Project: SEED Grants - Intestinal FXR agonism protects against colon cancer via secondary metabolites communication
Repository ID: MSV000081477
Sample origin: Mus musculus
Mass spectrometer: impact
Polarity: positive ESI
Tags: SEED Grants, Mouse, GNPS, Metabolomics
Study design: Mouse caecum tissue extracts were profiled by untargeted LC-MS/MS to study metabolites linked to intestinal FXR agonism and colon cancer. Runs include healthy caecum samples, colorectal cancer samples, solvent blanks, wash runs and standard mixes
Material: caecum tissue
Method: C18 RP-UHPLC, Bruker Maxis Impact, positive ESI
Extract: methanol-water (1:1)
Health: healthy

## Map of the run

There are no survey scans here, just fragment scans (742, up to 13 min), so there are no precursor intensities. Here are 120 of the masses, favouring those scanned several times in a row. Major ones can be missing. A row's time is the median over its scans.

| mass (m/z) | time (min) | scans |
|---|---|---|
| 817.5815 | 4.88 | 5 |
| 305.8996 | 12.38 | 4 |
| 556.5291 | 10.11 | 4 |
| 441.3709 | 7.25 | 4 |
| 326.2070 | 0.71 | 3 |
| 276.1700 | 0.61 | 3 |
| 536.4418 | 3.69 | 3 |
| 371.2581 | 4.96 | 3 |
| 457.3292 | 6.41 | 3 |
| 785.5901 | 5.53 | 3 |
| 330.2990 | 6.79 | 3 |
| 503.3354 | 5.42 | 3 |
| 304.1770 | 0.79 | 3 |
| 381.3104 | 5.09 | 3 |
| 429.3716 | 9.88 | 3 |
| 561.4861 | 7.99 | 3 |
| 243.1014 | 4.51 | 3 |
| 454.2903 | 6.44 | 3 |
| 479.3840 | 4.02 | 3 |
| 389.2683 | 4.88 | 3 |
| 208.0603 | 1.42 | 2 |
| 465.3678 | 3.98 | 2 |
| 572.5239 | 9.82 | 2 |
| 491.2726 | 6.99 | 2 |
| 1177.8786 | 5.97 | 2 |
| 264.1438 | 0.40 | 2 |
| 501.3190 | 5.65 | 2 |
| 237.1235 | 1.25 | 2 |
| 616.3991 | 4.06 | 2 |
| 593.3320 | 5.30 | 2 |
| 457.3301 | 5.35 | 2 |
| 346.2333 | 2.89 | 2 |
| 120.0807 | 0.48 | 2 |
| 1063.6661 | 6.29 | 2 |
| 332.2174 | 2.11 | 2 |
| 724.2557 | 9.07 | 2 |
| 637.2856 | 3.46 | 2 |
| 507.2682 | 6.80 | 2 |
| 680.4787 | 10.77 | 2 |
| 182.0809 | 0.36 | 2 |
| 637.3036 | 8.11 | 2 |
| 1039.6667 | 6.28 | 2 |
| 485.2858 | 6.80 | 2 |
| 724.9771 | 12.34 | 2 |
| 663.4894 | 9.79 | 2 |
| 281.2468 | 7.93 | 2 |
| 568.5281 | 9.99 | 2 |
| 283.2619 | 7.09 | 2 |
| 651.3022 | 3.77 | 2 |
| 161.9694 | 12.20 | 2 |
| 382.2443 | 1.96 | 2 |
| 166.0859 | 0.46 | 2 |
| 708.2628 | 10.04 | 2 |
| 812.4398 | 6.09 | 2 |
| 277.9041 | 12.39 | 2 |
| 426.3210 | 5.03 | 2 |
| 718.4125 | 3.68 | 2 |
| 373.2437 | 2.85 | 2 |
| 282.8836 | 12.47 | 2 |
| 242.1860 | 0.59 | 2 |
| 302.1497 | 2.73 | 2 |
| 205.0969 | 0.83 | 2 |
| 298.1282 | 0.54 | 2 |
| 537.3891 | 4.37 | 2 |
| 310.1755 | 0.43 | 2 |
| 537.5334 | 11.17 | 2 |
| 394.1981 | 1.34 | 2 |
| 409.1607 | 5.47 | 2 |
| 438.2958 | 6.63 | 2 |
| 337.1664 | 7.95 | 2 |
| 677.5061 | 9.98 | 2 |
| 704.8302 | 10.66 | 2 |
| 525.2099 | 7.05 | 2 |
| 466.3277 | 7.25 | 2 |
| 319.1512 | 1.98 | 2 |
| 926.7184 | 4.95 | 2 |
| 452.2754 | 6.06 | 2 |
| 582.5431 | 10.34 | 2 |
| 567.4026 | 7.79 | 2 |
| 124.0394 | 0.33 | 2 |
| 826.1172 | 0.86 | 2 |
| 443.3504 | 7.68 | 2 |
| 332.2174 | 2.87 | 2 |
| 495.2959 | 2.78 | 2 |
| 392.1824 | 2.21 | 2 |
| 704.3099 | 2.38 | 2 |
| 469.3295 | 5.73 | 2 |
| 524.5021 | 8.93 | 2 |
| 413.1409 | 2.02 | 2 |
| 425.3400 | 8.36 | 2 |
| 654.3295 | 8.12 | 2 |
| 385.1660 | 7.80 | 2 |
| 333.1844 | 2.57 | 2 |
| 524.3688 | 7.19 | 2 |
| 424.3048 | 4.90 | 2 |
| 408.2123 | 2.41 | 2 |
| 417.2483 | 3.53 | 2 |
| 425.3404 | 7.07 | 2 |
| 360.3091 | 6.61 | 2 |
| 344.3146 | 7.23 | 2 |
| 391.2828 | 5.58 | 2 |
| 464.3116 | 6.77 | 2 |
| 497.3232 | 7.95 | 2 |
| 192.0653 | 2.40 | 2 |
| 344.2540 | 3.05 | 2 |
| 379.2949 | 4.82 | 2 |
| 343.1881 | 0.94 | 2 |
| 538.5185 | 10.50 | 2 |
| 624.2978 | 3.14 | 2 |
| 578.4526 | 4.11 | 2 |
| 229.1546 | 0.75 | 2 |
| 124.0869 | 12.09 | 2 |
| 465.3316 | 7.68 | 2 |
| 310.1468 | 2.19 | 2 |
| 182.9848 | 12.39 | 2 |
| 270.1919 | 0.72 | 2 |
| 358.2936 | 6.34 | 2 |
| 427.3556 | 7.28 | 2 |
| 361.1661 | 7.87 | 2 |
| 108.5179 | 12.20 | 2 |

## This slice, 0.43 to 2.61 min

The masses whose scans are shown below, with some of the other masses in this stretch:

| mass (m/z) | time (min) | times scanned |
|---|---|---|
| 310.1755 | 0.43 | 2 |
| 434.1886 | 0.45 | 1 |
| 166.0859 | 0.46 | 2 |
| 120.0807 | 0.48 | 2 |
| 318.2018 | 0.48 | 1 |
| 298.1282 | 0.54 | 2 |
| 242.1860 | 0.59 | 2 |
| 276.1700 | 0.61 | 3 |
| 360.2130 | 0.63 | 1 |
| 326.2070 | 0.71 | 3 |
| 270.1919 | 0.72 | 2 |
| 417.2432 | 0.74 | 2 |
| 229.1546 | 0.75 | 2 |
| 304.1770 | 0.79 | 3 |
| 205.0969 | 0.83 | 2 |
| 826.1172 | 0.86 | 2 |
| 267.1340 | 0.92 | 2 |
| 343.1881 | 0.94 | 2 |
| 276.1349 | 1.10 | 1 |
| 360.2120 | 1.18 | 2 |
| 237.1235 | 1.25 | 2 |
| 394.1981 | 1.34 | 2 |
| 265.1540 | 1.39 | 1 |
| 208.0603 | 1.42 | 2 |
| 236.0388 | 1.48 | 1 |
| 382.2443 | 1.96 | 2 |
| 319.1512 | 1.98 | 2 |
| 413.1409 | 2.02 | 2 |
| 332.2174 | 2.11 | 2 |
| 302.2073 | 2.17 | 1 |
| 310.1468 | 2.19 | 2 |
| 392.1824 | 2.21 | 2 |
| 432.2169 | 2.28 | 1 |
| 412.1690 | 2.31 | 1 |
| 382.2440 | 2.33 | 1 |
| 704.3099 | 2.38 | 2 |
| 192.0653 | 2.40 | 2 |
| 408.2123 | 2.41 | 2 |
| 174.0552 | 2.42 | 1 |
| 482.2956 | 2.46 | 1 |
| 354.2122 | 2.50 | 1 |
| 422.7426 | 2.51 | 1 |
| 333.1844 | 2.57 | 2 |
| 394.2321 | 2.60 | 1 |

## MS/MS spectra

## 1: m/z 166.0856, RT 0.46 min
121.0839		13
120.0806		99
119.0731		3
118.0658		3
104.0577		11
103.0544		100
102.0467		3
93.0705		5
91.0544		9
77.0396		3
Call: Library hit: Phenylalanine; C9H11NO2; [M+H]+; NC(Cc1ccccc1)C(=O)O. A positional isomer or stereoisomer could give the same spectrum.
Annotated peaks: 91.0544 = C7H7+ benzyl/tropylium | 93.0705 = C7H9+ (piece *Cc1ccccc1) | 103.0544 = C8H7+ (loss of CH5NO2) | 120.0806 = C8H10N+ phenylalanine immonium

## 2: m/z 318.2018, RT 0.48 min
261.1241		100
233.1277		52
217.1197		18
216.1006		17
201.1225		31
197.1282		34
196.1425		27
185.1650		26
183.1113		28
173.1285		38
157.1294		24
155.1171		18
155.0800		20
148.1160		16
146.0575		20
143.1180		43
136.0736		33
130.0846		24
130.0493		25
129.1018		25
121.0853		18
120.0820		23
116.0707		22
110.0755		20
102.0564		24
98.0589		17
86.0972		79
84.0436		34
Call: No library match. No formula scored well. Low-mass fragments fit 130.0493 C5H8NO3+, 121.0853 C5H13O3+, 116.0707 C5H10NO2+, 86.0972 C5H12N+. Possible markers: 86.0972 (leucine or isoleucine immonium).

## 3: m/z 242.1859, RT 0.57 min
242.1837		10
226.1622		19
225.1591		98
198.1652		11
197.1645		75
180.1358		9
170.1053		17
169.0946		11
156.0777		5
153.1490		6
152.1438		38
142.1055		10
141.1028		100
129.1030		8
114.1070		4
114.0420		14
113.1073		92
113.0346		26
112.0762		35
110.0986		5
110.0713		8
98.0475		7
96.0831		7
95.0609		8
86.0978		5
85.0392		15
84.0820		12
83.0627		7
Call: Likely formula C12H23N3O2 ([M+H]+, ion C12H24N3O2+). Confidence 0.84.
Possible structures for C12H23N3O2 [M+H]+ (probability): 3-(4-aminobutyl)-6-(2-methylpropyl)piperazine-2,5-dione, CC(C)CC1NC(=O)C(CCCCN)NC1=O (0.25) | 3-(4-aminobutyl)-6-[(2S)-butan-2-yl]piperazine-2,5-dione, CCC(C)C1NC(=O)C(CCCCN)NC1=O (in silico) (0.06) | something else (0.69)
Annotated peaks: 85.0392 = C3H5N2O+ | 95.0609 = C5H7N2+ | 110.0713 = C5H8N3+ | 112.0762 = C6H10NO+ | 113.0346 = C4H5N2O2+ | 113.1073 = C6H13N2+ | 129.1030 = C6H13N2O+ | 141.1028 = C7H13N2O+ | 152.1438 = C10H18N+ (loss of C2H6N2O2) | 156.0777 = C6H10N3O2+ (loss of C6H14) | 197.1645 = C11H21N2O+ (loss of CH3NO) | 225.1591 = C12H21N2O2+ (loss of NH3) | 242.1837 = precursor

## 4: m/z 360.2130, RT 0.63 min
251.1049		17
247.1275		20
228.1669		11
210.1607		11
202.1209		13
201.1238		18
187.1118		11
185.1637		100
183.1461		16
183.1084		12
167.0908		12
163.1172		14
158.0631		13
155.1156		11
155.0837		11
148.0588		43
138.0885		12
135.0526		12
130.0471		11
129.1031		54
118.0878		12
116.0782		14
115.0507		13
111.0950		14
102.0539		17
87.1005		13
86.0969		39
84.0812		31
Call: Likely formula C16H29N3O6 ([M+H]+, ion C16H30N3O6+). Confidence 0.75.
Annotated peaks: 84.0812 = C5H10N+ | 86.0969 = C5H12N+ | 102.0539 = C4H8NO2+ | 115.0507 = C4H7N2O2+ | 129.1031 = C6H13N2O+ | 167.0908 = C6H15O5+ | 185.1637 = C10H21N2O+ | 187.1118 = C13H15O+ | 201.1238 = C9H17N2O3+ | 202.1209 = C13H16NO+ | 210.1607 = C11H20N3O+ | 247.1275 = C10H19N2O5+

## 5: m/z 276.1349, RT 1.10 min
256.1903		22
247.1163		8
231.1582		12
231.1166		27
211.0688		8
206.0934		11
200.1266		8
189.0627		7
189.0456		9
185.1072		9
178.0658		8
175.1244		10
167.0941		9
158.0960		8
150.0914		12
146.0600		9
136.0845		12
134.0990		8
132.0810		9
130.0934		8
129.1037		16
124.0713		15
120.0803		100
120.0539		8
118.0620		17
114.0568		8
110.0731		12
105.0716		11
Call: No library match. Candidate ion formulas, none certain: C12H23NO4P+, score 0.10. Low-mass fragments fit 158.0960 C11H12N+, 132.0810 C9H10N+, 120.0803 C8H10N+. Possible markers: 120.0803 (phenylalanine immonium).

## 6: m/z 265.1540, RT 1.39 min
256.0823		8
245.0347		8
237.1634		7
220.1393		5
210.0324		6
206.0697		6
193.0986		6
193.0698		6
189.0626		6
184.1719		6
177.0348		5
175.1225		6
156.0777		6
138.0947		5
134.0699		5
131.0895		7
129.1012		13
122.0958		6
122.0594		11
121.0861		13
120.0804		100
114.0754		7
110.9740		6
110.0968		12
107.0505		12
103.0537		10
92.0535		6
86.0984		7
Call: Likely formula C14H20N2O3 ([M+H]+, ion C14H21N2O3+). Confidence 0.93. Likely class: Carboxylic acids and derivatives.
Annotated peaks: 103.0537 = C8H7+ | 110.0968 = C7H12N+ | 120.0804 = C8H10N+ | 122.0594 = C7H8NO+ | 122.0958 = C8H12N+ | 129.1012 = C6H13N2O+ | 175.1225 = C11H15N2+ (loss of C3H6O3)

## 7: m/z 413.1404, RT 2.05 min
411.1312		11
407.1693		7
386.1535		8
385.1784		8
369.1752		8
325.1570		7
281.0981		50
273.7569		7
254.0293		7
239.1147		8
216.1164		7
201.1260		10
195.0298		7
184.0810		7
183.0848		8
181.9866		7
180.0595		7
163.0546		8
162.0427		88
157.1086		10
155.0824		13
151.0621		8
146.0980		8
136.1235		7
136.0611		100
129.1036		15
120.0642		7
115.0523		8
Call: [M+H]+ of C15H20N6O8, probably N6-Threonylcarbamoyladenosine, CC(O)C(NC(=O)Nc1ncnc2c1ncn2C1OC(CO)C(O)C1O)C(=O)O. Confidence 0.78.
Possible structures for C15H20N6O8 [M+H]+ (probability): N6-Threonylcarbamoyladenosine, CC(O)C(NC(=O)Nc1ncnc2c1ncn2C1OC(CO)C(O)C1O)C(=O)O (0.78) | something else (0.22)
Annotated peaks: 151.0621 = C6H7N4O+ | 155.0824 = C7H11N2O2+ | 157.1086 = C6H13N4O+ | 254.0293 = C10H8NO7+ | 281.0981 = C10H13N6O4+ (piece *n1cnc2c(NC(=O)NC(C(=O)O)C(C)O)ncnc21)

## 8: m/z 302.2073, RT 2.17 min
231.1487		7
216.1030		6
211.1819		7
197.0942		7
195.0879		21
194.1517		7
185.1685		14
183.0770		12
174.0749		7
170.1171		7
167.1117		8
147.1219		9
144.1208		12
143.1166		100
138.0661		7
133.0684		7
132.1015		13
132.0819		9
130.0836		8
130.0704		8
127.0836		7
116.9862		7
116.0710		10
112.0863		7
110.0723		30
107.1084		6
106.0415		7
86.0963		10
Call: Likely formula C14H27N3O4 ([M+H]+, ion C14H28N3O4+). Confidence 0.70.
Possible structures for C14H27N3O4 [M+H]+ (probability): Gly-Ile-Ile, CCC(C)C(NC(=O)C(NC(=O)CN)C(C)CC)C(=O)O (0.15) | Val-Ala-Ile, CCC(C)C(NC(=O)C(C)NC(=O)C(N)C(C)C)C(=O)O (0.14) | Gly-Leu-Ile, CCC(C)C(NC(=O)C(CC(C)C)NC(=O)CN)C(=O)O (0.10) | Gly-Ile-Leu, CCC(C)C(NC(=O)CN)C(=O)NC(CC(C)C)C(=O)O (0.07) | Ala-Val-Ile, CCC(C)C(NC(=O)C(NC(=O)C(C)N)C(C)C)C(=O)O (0.06) | something else (0.48)
Annotated peaks: 86.0963 = C5H12N+ | 112.0863 = C5H10N3+ | 116.0710 = C5H10NO2+ | 132.1015 = C6H14NO2+ | 138.0661 = C6H8N3O+ | 143.1166 = C7H15N2O+ | 170.1171 = C9H16NO2+ | 174.0749 = C7H12NO4+ | 231.1487 = C14H19N2O+

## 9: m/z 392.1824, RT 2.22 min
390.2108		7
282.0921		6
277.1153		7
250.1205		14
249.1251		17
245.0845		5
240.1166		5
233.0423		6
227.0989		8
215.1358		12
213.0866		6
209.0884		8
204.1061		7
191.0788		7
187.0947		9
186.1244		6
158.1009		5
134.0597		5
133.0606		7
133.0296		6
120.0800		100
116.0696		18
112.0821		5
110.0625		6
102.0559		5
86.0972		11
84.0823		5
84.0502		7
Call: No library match. No formula scored well. Low-mass fragments fit 116.0696 C5H10NO2+, 102.0559 C4H8NO2+, 86.0972 C5H12N+.

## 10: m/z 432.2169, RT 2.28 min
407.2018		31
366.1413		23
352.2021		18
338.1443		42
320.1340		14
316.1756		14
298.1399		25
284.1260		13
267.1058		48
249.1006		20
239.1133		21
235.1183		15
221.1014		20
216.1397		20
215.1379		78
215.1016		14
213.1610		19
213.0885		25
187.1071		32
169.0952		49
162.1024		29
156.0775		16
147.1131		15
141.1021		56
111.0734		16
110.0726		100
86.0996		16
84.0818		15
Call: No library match. No formula scored well. Low-mass fragments fit 84.0818 C5H10N+. Possible markers: 84.0818 (lysine or pipecolate immonium).

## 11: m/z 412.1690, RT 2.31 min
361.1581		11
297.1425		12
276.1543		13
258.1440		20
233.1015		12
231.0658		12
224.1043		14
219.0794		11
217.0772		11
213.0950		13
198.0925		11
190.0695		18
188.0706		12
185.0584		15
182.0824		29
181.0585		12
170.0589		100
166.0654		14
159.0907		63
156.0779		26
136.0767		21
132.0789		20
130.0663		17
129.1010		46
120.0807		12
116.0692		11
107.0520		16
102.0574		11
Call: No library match. Candidate ion formulas, none certain: C22H26N3O3S+, score 0.18; C18H26N3O8+, score 0.10. Low-mass fragments fit 136.0767 C8H10NO+, 120.0807 C8H10N+, 116.0692 C5H10NO2+. Possible markers: 136.0767 (tyrosine immonium).

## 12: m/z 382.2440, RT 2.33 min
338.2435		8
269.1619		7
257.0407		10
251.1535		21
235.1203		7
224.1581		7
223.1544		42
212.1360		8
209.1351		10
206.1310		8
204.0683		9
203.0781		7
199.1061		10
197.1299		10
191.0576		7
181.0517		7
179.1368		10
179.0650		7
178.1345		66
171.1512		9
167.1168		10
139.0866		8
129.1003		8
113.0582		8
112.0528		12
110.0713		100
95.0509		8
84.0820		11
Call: Tentative composition C18H32N5O4+. Confidence 0.80.
Possible structures for C18H31N5O4 [M+H]+ (probability): CC(C)CC(NC(=O)C(CC(C)C)NC(=O)C(N)Cc1cnc[nH]1)C(=O)O (0.15) | CCC(C)C(NC(=O)C(NC(=O)C(N)Cc1cnc[nH]1)C(C)CC)C(=O)O (0.13) | CCC(C)C(NC(=O)C(Cc1cnc[nH]1)NC(=O)C(N)CC(C)C)C(=O)O (0.12) | CC(C)CC(N)C(=O)NC(Cc1cnc[nH]1)C(=O)NC(CC(C)C)C(=O)O (0.12) | CCC(C)C(NC(=O)C(N)Cc1cnc[nH]1)C(=O)NC(CC(C)C)C(=O)O (0.09) | something else (0.39)
Annotated peaks: 110.0713 = C5H8N3+ | 139.0866 = C7H11N2O+ | 167.1168 = C9H15N2O+ | 178.1345 = C10H16N3+ | 203.0781 = C6H11N4O4+ | 212.1360 = C5H18N5O4+ | 223.1544 = C11H19N4O+ | 251.1535 = C17H19N2+

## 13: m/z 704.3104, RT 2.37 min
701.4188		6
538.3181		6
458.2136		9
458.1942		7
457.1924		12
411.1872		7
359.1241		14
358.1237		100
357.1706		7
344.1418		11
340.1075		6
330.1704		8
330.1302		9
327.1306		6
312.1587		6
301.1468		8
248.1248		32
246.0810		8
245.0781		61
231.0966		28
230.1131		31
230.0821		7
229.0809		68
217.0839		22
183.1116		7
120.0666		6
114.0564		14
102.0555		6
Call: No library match. No formula scored well. Low-mass fragments fit 102.0555 C4H8NO2+.

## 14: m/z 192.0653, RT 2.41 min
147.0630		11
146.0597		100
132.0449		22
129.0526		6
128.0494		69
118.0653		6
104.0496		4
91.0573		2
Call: Neutral formula C10H9NO3 ([M+H]+); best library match (2-oxo-2,3-dihydro-1H-indol-3-yl)acetic acid, SMILES O=C(O)CC1C(O)=Nc2ccccc21. Alternative with the same formula: 2-oxo-1,2,3,4-tetrahydroquinoline-4-carboxylic acid (O=C1CC(C(=O)O)c2ccccc2N1). Compound class: Indoles and derivatives.
Annotated peaks: 104.0496 = C7H6N+ (loss of C3H4O3) | 118.0653 = C8H8N+ (loss of C2H2O3) | 128.0494 = C9H6N+ (loss of CH2O2 + H2O) | 132.0449 = C8H6NO+ (loss of C2H4O2) | 146.0597 = C9H8NO+ (loss of CH2O2)

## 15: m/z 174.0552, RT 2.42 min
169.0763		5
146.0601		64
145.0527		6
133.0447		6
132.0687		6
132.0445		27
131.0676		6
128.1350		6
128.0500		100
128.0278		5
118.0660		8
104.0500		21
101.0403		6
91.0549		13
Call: Appears at about the same time as scan 14, and together they fit one molecule, C10H9NO3, as [M+H]+ there and [M+H-H2O]+ here. So this ion is probably C10H8NO2+.
Annotated peaks: 91.0549 = C7H7+ (loss of C3HNO2) | 104.0500 = C7H6N+ (loss of C3H2O2) | 118.0660 = C8H8N+ (loss of C2O2) | 128.0500 = C9H6N+ (loss of CH2O2) | 132.0445 = C8H6NO+ (loss of C2H2O) | 146.0601 = C9H8NO+ (loss of CO)

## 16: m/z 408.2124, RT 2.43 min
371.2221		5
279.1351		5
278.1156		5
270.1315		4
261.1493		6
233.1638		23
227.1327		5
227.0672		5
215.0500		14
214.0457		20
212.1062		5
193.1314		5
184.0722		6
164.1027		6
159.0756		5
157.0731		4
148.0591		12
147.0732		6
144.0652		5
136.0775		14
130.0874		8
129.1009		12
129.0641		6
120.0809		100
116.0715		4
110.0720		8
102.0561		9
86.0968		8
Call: Tentative composition C20H30N3O6+. A better scan would help confirm this. Confidence 0.73.
Possible structures for C20H29N3O6 [M+H]+ (probability): Phe-Leu-Glu, CC(C)CC(NC(=O)C(N)Cc1ccccc1)C(=O)NC(CCC(=O)O)C(=O)O (0.07) | Phe-Glu-Ile, CCC(C)C(NC(=O)C(CCC(=O)O)NC(=O)C(N)Cc1ccccc1)C(=O)O (0.06) | Phe-Ile-Glu, CCC(C)C(NC(=O)C(N)Cc1ccccc1)C(=O)NC(CCC(=O)O)C(=O)O (0.06) | Phe-Glu-Leu, CC(C)CC(NC(=O)C(CCC(=O)O)NC(=O)C(N)Cc1ccccc1)C(=O)O (0.04) | Leu-Phe-Glu, CC(C)CC(N)C(=O)NC(Cc1ccccc1)C(=O)NC(CCC(=O)O)C(=O)O (0.04) | something else (0.73)
Annotated peaks: 86.0968 = C5H12N+ | 110.0720 = C5H8N3+ | 116.0715 = C5H10NO2+ | 120.0809 = C8H10N+ | 129.1009 = C6H13N2O+ | 144.0652 = C6H10NO3+ | 148.0591 = C5H10NO4+ | 159.0756 = C6H11N2O3+ | 164.1027 = C5H14N3O3+ | 212.1062 = C14H14NO+ | 214.0457 = C7H8N3O5+ | 227.0672 = C9H11N2O5+ | 233.1638 = C14H21N2O+ | 261.1493 = C16H21O3+ | 270.1315 = C13H20NO5+ | 278.1156 = C18H16NO2+

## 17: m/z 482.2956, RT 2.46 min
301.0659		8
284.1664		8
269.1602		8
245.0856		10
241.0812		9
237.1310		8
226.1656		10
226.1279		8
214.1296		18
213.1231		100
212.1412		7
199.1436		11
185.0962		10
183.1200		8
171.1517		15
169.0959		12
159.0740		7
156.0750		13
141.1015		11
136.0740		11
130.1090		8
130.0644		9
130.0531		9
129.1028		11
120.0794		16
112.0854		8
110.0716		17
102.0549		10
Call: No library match. No formula scored well. Low-mass fragments fit 129.1028 C6H13N2O+, 102.0549 C4H8NO2+.

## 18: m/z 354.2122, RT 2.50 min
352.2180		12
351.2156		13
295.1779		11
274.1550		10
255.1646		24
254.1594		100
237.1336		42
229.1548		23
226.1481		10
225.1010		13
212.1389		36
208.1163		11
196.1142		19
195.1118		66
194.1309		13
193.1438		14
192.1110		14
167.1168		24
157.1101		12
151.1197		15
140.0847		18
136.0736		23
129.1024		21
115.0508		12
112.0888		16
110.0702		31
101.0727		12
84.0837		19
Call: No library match. No formula scored well.

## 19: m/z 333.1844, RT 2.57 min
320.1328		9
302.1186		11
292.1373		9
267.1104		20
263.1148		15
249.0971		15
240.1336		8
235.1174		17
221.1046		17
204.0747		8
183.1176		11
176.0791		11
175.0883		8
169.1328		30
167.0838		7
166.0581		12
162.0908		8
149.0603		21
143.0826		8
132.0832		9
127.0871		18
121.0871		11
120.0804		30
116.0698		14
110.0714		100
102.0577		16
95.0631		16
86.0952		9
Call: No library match. No formula scored well. Low-mass fragments fit 127.0871 C6H11N2O+, 120.0804 C8H10N+, 116.0698 C5H10NO2+, 86.0952 C5H12N+. Possible markers: 120.0804 (phenylalanine immonium).

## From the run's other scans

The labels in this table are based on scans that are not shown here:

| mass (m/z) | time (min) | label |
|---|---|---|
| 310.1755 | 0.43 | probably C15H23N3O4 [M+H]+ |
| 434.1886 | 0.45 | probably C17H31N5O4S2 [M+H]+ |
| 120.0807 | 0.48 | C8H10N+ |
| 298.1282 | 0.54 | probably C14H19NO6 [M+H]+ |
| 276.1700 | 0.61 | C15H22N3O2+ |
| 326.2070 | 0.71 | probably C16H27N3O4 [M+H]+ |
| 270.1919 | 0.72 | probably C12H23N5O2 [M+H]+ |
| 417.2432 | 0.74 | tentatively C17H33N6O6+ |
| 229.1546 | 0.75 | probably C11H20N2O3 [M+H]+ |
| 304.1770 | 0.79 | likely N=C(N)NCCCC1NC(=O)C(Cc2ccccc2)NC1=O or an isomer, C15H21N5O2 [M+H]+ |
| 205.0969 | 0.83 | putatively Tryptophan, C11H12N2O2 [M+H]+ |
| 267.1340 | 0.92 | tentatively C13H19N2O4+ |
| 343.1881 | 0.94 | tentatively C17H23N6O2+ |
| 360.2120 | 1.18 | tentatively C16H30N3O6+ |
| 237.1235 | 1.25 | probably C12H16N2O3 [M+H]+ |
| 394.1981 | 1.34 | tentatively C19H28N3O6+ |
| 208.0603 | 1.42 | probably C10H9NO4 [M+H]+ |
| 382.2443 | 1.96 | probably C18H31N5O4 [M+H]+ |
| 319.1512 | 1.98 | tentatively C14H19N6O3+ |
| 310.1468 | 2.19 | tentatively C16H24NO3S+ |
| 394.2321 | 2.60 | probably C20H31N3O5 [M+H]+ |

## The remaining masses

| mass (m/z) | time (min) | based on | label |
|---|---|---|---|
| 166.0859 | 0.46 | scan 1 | putatively Phenylalanine, C9H11NO2 [M+H]+ |
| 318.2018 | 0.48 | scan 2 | no label |
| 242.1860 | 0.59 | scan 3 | probably C12H23N3O2 [M+H]+ |
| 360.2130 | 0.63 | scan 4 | probably C16H29N3O6 [M+H]+ |
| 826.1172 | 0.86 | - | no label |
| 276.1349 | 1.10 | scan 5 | no label |
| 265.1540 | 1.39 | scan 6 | probably C14H20N2O3 [M+H]+ |
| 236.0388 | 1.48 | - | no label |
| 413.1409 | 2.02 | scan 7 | likely N6-Threonylcarbamoyladenosine, C15H20N6O8 [M+H]+ |
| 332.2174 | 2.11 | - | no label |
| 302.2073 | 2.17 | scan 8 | probably C14H27N3O4 [M+H]+ |
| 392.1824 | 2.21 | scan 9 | no label |
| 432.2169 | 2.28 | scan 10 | no label |
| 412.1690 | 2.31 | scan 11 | no label |
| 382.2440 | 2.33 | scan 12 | tentatively C18H32N5O4+ |
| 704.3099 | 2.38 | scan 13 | no label |
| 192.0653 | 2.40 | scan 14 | putatively (2-oxo-2,3-dihydro-1H-indol-3-yl)acetic acid or an isomer, C10H9NO3 [M+H]+ |
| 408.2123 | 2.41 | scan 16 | tentatively C20H30N3O6+ |
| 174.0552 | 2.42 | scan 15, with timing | probably [M+H-H2O]+ of the molecule that gives 192.0653 (putatively (2-oxo-2,3-dihydro-1H-indol-3-yl)acetic acid or an isomer) |
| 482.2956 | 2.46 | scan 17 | no label |
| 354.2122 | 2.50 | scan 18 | no label |
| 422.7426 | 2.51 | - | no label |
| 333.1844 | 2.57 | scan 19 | no label |

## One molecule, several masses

- At 2.40 min, 2 masses probably come from one molecule, putatively (2-oxo-2,3-dihydro-1H-indol-3-yl)acetic acid or an isomer (C10H9NO3): 192.0653 [M+H]+ and 174.0552 [M+H-H2O]+.